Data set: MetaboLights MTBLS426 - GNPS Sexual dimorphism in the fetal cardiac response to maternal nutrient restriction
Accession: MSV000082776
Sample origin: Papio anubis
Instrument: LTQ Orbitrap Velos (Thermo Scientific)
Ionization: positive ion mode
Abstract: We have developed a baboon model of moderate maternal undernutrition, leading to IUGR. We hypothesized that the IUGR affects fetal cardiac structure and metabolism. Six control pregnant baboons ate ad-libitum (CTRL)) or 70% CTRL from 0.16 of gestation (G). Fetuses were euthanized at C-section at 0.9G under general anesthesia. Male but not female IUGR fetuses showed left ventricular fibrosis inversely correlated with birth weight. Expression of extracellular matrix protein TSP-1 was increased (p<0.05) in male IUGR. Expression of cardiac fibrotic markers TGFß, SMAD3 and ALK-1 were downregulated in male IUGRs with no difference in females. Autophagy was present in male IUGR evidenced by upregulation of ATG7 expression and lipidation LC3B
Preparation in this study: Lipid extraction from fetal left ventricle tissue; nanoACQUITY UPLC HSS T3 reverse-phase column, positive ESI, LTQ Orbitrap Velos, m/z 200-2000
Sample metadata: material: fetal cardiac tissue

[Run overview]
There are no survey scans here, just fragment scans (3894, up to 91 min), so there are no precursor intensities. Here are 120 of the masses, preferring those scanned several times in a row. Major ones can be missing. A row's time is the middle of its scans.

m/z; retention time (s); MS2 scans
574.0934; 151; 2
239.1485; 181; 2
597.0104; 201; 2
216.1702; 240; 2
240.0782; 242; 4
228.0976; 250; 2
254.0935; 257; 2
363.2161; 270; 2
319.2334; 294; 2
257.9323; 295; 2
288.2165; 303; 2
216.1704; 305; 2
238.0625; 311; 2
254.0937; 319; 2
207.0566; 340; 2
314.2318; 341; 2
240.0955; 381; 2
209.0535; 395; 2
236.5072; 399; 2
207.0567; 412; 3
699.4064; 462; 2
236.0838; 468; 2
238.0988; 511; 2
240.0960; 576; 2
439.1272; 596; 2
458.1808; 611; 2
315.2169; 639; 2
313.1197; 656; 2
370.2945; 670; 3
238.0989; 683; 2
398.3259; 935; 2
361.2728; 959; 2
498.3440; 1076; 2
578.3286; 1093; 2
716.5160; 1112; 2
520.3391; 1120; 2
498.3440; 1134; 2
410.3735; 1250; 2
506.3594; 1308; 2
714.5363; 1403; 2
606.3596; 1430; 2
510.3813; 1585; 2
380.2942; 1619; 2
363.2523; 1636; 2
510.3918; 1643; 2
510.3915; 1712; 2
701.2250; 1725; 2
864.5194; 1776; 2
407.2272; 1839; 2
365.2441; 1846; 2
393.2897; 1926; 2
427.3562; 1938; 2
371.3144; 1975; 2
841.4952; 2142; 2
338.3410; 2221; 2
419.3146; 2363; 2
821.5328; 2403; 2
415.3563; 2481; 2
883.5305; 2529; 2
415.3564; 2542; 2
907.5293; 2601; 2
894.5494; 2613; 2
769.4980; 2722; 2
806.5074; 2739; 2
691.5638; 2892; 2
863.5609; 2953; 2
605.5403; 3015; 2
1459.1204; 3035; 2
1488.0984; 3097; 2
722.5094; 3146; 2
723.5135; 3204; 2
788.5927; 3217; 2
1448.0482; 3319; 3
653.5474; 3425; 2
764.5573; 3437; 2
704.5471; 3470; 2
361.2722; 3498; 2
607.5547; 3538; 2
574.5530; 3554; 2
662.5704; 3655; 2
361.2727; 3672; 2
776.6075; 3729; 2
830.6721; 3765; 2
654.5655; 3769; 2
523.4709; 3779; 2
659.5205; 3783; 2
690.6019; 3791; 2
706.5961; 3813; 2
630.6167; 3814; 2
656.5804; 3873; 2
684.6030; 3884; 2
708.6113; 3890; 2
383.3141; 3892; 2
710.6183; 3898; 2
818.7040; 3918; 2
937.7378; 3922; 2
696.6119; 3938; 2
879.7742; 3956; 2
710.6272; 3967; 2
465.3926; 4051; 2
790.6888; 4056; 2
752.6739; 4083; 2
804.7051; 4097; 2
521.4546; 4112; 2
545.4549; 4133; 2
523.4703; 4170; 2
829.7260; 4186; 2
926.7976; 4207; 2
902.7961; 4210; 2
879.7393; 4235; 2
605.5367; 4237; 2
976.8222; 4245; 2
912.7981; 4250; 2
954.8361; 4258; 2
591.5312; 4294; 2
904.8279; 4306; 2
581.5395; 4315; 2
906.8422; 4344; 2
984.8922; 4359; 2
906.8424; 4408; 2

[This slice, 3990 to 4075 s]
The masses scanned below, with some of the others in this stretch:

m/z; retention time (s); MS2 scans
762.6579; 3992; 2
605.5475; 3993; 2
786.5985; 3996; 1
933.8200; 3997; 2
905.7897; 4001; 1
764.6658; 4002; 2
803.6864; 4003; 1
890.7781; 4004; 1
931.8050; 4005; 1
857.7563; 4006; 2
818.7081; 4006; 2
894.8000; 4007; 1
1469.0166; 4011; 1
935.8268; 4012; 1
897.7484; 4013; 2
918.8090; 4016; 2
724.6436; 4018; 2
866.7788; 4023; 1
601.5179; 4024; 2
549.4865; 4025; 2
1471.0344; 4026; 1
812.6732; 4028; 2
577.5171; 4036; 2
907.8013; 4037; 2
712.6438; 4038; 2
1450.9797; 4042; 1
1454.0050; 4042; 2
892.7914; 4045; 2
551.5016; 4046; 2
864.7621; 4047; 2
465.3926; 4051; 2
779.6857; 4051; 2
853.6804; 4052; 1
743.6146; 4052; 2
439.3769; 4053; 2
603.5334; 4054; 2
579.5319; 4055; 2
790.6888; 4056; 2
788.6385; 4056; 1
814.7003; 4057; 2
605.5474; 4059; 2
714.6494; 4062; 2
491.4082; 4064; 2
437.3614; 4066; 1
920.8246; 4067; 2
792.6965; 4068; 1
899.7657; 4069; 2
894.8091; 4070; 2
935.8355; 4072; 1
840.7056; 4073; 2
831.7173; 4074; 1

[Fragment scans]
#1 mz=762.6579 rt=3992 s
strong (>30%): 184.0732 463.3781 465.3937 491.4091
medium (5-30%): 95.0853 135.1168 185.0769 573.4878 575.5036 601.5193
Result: triacylglycerol; TG 44:3; C47H84O6; [M+NH4]+. Sum composition; the individual chains are not resolved.
Annotated peaks:
m/z 95.0853 C7H11+
m/z 135.1168 C10H15+
m/z 463.3781 C29H51O4+
m/z 465.3937 C29H53O4+
m/z 491.4091 C31H55O4+
m/z 573.4878 C37H65O4+
m/z 575.5036 C37H67O4+
m/z 601.5193 C39H69O4+

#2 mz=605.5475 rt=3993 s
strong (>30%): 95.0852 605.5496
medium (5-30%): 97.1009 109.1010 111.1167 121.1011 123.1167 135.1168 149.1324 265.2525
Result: Ion C39H73O4+, likely [M+H-H2O]+ of C39H74O5; structure open. Estimated probability 0.94. Class: Glycerolipids.
Annotated peaks:
m/z 95.0852 C7H11+
m/z 97.1009 C7H13+
m/z 109.1010 C8H13+
m/z 111.1167 C8H15+
m/z 121.1011 C9H13+
m/z 123.1167 C9H15+
m/z 135.1168 C10H15+
m/z 149.1324 C11H17+
m/z 265.2525 C18H33O+
m/z 605.5496 C39H73O4+ precursor

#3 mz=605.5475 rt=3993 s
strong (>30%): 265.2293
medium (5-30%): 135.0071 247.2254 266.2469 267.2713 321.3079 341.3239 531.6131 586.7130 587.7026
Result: The ion is C39H73O4+. This scan alone may not settle the call. Much of the strong signal is not assigned to this ion.

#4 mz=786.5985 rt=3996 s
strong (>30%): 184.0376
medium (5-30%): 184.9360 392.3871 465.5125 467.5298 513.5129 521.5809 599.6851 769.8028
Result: Best ion formula, uncertain: C44H85NO8P+. Estimated probability 0.64. Class: Glycerophospholipids.
Annotated peaks:
m/z 184.0376 C4H11NO5P+
m/z 392.3871 C26H50NO+

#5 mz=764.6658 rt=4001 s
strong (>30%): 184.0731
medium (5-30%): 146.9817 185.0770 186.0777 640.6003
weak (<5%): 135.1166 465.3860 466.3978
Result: Tentatively the lipid SM 37:0;O2 (C42H87N2O6P, [M+NH4]+). Estimated probability 0.58.
Annotated peaks:
m/z 135.1166 C10H15+
m/z 184.0731 C5H15NO4P+

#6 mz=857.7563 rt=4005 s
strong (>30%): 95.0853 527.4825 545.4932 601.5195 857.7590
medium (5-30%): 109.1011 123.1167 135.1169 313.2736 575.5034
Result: Ion C55H101O6+, likely [M+H]+ of C55H100O6; structure open. Estimated probability 0.76.
Annotated peaks:
m/z 95.0853 C7H11+
m/z 109.1011 C8H13+
m/z 123.1167 C9H15+
m/z 135.1169 C10H15+
m/z 313.2736 C19H37O3+
m/z 527.4825 C36H63O2+
m/z 545.4932 C36H65O3+
m/z 575.5034 C37H67O4+
m/z 601.5195 C39H69O4+
m/z 857.7590 C55H101O6+ precursor

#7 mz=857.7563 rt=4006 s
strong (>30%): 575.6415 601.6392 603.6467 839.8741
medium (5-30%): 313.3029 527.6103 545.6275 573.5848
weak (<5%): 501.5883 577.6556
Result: Best ion formula, uncertain: C55H101O6+. This scan alone may not settle the call.

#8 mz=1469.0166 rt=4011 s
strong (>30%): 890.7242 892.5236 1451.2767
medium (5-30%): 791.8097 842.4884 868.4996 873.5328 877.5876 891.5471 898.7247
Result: Best ion formula, uncertain: C81H148NO17P2+. Much of the strong signal is not assigned to this ion.

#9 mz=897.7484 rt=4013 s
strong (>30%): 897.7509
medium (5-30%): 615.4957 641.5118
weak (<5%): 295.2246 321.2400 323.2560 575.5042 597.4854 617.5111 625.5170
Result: Best ion formula, uncertain: C55H102NaO7+.
Annotated peaks:
m/z 295.2246 C16H32NaO3+
m/z 321.2400 C18H34NaO3+
m/z 323.2560 C18H36NaO3+
m/z 575.5042 C37H67O4+
m/z 597.4854 C37H66NaO4+
m/z 625.5170 C39H70NaO4+
m/z 641.5118 C39H70NaO5+
m/z 897.7509 C55H102NaO7+ precursor

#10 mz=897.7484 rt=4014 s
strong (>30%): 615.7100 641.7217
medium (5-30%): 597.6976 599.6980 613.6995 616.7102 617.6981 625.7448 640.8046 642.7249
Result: Best ion formula, uncertain: C55H102NaO7+. This scan alone may not settle the call.

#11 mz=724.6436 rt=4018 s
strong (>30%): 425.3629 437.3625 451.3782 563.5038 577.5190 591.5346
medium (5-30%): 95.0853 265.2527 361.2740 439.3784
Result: triacylglycerol; TG 41:1; C44H82O6; [M+NH4]+. Sum composition; the individual chains are not resolved.
Annotated peaks:
m/z 95.0853 C7H11+
m/z 265.2527 C18H33O+
m/z 361.2740 C23H37O3+
m/z 425.3629 C26H49O4+
m/z 437.3625 C27H49O4+
m/z 439.3784 C27H51O4+
m/z 451.3782 C28H51O4+
m/z 563.5038 C36H67O4+
m/z 577.5190 C37H69O4+
m/z 591.5346 C38H71O4+

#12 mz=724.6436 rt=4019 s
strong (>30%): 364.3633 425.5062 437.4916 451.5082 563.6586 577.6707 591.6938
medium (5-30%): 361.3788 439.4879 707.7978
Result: The ion is C44H86NO6+. This scan alone may not settle the call. Much of the strong signal is not assigned to this ion.

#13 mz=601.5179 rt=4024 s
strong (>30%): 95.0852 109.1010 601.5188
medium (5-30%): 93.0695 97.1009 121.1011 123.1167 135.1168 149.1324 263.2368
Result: Ion C39H69O4+, likely [M+H-H2O]+ of C39H70O5; structure open. Estimated probability 0.85.
Annotated peaks:
m/z 93.0695 C7H9+
m/z 95.0852 C7H11+
m/z 97.1009 C7H13+
m/z 109.1010 C8H13+
m/z 121.1011 C9H13+
m/z 123.1167 C9H15+
m/z 135.1168 C10H15+
m/z 149.1324 C11H17+
m/z 263.2368 C18H31O+
m/z 601.5188 C39H69O4+ precursor

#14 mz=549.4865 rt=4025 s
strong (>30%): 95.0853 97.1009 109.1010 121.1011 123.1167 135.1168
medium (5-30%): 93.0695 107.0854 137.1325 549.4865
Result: The ion is C35H65O4+. Estimated probability 0.99. Class: Glycerolipids.
Annotated peaks:
m/z 93.0695 C7H9+
m/z 95.0853 C7H11+
m/z 97.1009 C7H13+
m/z 107.0854 C8H11+
m/z 109.1010 C8H13+
m/z 121.1011 C9H13+
m/z 123.1167 C9H15+
m/z 135.1168 C10H15+
m/z 137.1325 C10H17+
m/z 549.4865 C35H65O4+ precursor

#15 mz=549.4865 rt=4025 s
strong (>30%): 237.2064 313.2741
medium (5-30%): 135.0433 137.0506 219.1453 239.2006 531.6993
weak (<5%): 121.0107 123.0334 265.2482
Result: Best ion formula, uncertain: C35H65O4+. Estimated probability 0.77.
Annotated peaks:
m/z 135.0433 C8H7O2+
m/z 239.2006 C15H27O2+
m/z 313.2741 C19H37O3+

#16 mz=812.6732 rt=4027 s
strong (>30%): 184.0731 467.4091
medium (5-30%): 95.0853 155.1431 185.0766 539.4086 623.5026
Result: [M+NH4]+ of TG 48:6, C51H86O6 (rule-based lipid annotation). Only the total of carbons and double bonds is known.
Annotated peaks:
m/z 95.0853 C7H11+
m/z 155.1431 C10H19O+
m/z 467.4091 C29H55O4+
m/z 539.4086 C35H55O4+
m/z 623.5026 C41H67O4+

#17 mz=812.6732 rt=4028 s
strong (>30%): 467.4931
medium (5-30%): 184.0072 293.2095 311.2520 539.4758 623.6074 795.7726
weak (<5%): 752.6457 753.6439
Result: Best ion formula, uncertain: C51H90NO6+.

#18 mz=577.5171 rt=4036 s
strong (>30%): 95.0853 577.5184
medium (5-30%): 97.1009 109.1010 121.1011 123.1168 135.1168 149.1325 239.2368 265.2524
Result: The ion is C37H69O4+. Estimated probability 1.00.
Annotated peaks:
m/z 95.0853 C7H11+
m/z 97.1009 C7H13+
m/z 109.1010 C8H13+
m/z 121.1011 C9H13+
m/z 123.1168 C9H15+
m/z 135.1168 C10H15+
m/z 149.1325 C11H17+
m/z 239.2368 C16H31O+
m/z 265.2524 C18H33O+
m/z 577.5184 C37H69O4+ precursor

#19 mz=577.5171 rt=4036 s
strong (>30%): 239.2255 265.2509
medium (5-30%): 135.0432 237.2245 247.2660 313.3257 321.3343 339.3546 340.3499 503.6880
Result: Best ion formula, uncertain: C37H69O4+.

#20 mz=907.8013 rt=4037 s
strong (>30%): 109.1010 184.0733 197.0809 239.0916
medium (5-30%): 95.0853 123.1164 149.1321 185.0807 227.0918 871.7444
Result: Small ions: 149.1321 C11H17+, 123.1164 C9H15+, 109.1010 C8H13+, 95.0853 C7H11+.

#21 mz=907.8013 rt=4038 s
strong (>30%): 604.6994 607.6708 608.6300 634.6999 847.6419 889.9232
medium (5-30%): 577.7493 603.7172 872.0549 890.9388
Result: Best ion formula, uncertain: C55H107N2O7+. This ion alone may not settle the call.

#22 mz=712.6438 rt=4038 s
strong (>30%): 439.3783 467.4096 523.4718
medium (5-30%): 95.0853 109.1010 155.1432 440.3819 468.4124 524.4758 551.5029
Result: Level 3: TG 40:0 | C43H82O6 | [M+NH4]+.
Annotated peaks:
m/z 95.0853 C7H11+
m/z 109.1010 C8H13+
m/z 155.1432 C10H19O+
m/z 439.3783 C27H51O4+
m/z 467.4096 C29H55O4+
m/z 523.4718 C33H63O4+
m/z 551.5029 C35H67O4+

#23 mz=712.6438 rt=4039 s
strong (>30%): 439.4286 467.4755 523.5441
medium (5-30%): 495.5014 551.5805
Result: The ion is C43H86NO6+. This scan alone may not settle the call. Much of the strong signal is not assigned to this ion.

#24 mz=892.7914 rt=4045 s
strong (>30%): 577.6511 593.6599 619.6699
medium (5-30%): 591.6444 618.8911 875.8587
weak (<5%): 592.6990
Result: Best ion formula, uncertain: C55H106NO7+. This scan alone may not settle the call. Estimated probability 0.57.
Annotated peaks:
m/z 591.6444 C41H83O+
m/z 593.6599 C41H85O+

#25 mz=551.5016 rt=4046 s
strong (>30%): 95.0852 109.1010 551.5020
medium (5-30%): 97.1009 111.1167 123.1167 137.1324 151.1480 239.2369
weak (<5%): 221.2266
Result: Best ion formula, uncertain: C35H67O4+. This scan alone may not settle the call. Estimated probability 0.73.
Annotated peaks:
m/z 95.0852 C7H11+
m/z 97.1009 C7H13+
m/z 109.1010 C8H13+
m/z 111.1167 C8H15+
m/z 123.1167 C9H15+
m/z 137.1324 C10H17+
m/z 151.1480 C11H19+
m/z 221.2266 C16H29+
m/z 239.2369 C16H31O+
m/z 551.5020 C35H67O4+ precursor

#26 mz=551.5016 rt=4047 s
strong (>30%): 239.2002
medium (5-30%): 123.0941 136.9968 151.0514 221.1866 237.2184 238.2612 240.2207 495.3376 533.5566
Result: Best ion formula, uncertain: C35H67O4+. Estimated probability 0.75.
Annotated peaks:
m/z 239.2002 C15H27O2+

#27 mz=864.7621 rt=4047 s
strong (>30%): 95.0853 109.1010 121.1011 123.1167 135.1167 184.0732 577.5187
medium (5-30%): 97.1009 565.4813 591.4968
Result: Small ions: 135.1167 C10H15+, 123.1167 C9H15+, 121.1011 C9H13+, 109.1010 C8H13+, 97.1009 C7H13+, 95.0853 C7H11+.

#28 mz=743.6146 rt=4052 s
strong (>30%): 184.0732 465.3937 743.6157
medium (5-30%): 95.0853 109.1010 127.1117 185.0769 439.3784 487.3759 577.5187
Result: Formula candidates: C45H84NaO6+ 0.09. Small ions: 127.1117 C8H15O+, 109.1010 C8H13+, 95.0853 C7H11+.

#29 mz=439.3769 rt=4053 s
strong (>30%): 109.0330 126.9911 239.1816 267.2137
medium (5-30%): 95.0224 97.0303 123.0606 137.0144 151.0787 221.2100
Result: The ion is C27H51O4+. This scan alone may not settle the call. Much of the strong signal is not assigned to this ion.

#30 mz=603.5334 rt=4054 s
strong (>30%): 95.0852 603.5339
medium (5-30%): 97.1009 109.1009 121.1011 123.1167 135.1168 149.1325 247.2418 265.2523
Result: Ion C39H71O4+, likely [M+H-H2O]+ of C39H72O5; structure open. Estimated probability 0.96.
Annotated peaks:
m/z 95.0852 C7H11+
m/z 97.1009 C7H13+
m/z 109.1009 C8H13+
m/z 121.1011 C9H13+
m/z 123.1167 C9H15+
m/z 135.1168 C10H15+
m/z 149.1325 C11H17+
m/z 247.2418 C18H31+
m/z 265.2523 C18H33O+
m/z 603.5339 C39H71O4+ precursor

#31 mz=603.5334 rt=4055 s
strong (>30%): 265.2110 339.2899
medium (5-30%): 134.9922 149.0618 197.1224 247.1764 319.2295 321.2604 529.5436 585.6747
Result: Best ion formula, uncertain: C39H71O4+. Much of the strong signal is not assigned to this ion.

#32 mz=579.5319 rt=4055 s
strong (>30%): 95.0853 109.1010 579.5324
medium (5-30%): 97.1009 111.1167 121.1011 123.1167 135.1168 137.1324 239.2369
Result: Formula candidates: C37H71O4+ 0.69. Under C37H71O4+: fragments: 239.2369 C16H31O+, 137.1324 C10H17+, 135.1168 C10H15+, 123.1167 C9H15+, 121.1011 C9H13+, 111.1167 C8H15+, 109.1010 C8H13+, 97.1009 C7H13+, 95.0853 C7H11+.

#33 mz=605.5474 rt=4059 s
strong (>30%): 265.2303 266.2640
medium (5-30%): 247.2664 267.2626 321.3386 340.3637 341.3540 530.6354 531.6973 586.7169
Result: The ion is C39H73O4+. This scan alone may not settle the call. Much of the strong signal is not assigned to this ion.

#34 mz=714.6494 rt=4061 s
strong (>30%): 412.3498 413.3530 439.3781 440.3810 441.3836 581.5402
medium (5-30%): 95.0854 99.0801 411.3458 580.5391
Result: Small ions: 95.0854 C7H11+.

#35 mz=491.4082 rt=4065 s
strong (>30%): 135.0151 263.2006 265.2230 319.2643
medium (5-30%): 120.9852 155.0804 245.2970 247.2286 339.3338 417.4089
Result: Best ion formula, uncertain: C31H55O4+. Much of the strong signal is not assigned to this ion.

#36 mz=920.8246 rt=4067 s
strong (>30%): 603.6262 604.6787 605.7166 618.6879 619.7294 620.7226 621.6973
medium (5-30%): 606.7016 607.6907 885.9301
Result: Best ion formula, uncertain: C57H110NO7+. This scan alone may not settle the call.

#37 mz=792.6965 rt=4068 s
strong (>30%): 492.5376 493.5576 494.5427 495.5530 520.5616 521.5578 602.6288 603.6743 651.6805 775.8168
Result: Best ion formula, uncertain: C49H92NO6+. What was isolated is the M+2 isotope of that ion.

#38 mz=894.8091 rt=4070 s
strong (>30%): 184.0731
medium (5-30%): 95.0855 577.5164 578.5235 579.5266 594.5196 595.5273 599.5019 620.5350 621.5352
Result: Small ions: 95.0855 C7H11+.

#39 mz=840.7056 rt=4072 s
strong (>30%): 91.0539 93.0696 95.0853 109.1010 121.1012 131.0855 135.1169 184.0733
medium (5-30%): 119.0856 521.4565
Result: Small ions: 135.1169 C10H15+, 131.0855 C10H11+, 121.1012 C9H13+, 119.0856 C9H11+, 109.1010 C8H13+, 95.0853 C7H11+, 93.0696 C7H9+, 91.0539 C7H7+.

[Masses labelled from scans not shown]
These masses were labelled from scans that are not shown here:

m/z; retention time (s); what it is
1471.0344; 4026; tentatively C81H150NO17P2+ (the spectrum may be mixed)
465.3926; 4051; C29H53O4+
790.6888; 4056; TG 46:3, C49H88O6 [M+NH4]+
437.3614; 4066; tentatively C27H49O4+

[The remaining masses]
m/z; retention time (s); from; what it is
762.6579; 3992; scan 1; TG 44:3, C47H84O6 [M+NH4]+
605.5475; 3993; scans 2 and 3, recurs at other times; probably C39H74O5 [M+H-H2O]+ (perhaps background, or a peak's tail)
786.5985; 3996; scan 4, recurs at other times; tentatively C44H85NO8P+ (perhaps background, or a peak's tail)
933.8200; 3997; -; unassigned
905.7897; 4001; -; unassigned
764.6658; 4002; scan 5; tentatively SM 37:0;O2, C42H87N2O6P [M+NH4]+
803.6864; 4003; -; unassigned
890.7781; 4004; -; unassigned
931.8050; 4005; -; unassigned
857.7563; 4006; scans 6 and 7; probably C55H100O6 [M+H]+
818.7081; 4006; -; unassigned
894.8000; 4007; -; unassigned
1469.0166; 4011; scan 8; tentatively C81H148NO17P2+ (the spectrum may be mixed)
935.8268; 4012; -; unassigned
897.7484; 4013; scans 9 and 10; tentatively C55H102NaO7+
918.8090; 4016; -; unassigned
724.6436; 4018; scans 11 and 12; TG 41:1, C44H82O6 [M+NH4]+
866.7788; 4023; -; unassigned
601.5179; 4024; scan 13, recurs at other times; probably C39H70O5 [M+H-H2O]+ (perhaps background, or a peak's tail)
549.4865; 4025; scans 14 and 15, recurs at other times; C35H65O4+ (perhaps background, or a peak's tail)
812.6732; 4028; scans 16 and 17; TG 48:6, C51H86O6 [M+NH4]+
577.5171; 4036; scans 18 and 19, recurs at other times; C37H69O4+ (perhaps background, or a peak's tail)
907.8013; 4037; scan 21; tentatively C55H107N2O7+
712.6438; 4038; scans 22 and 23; TG 40:0, C43H82O6 [M+NH4]+
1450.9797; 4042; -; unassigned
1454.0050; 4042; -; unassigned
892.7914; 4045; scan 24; tentatively C55H106NO7+
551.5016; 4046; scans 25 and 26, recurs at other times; tentatively C35H67O4+ (perhaps background, or a peak's tail)
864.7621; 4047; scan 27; unassigned
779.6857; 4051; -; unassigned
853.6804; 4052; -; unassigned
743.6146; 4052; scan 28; unassigned
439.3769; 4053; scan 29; probably C27H51O4+ (the spectrum may be mixed)
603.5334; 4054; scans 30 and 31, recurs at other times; probably C39H72O5 [M+H-H2O]+ (perhaps background, or a peak's tail)
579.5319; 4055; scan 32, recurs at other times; unassigned (perhaps background, or a peak's tail)
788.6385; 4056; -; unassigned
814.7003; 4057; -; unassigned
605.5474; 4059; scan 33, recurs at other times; probably C39H73O4+ (the spectrum may be mixed) (perhaps background, or a peak's tail)
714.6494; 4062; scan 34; unassigned
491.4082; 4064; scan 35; tentatively C31H55O4+ (the spectrum may be mixed)
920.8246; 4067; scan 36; tentatively C57H110NO7+
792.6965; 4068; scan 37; perhaps an isotope peak of C49H92NO6+
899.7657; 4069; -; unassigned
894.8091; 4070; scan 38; unassigned
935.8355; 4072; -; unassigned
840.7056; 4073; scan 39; unassigned
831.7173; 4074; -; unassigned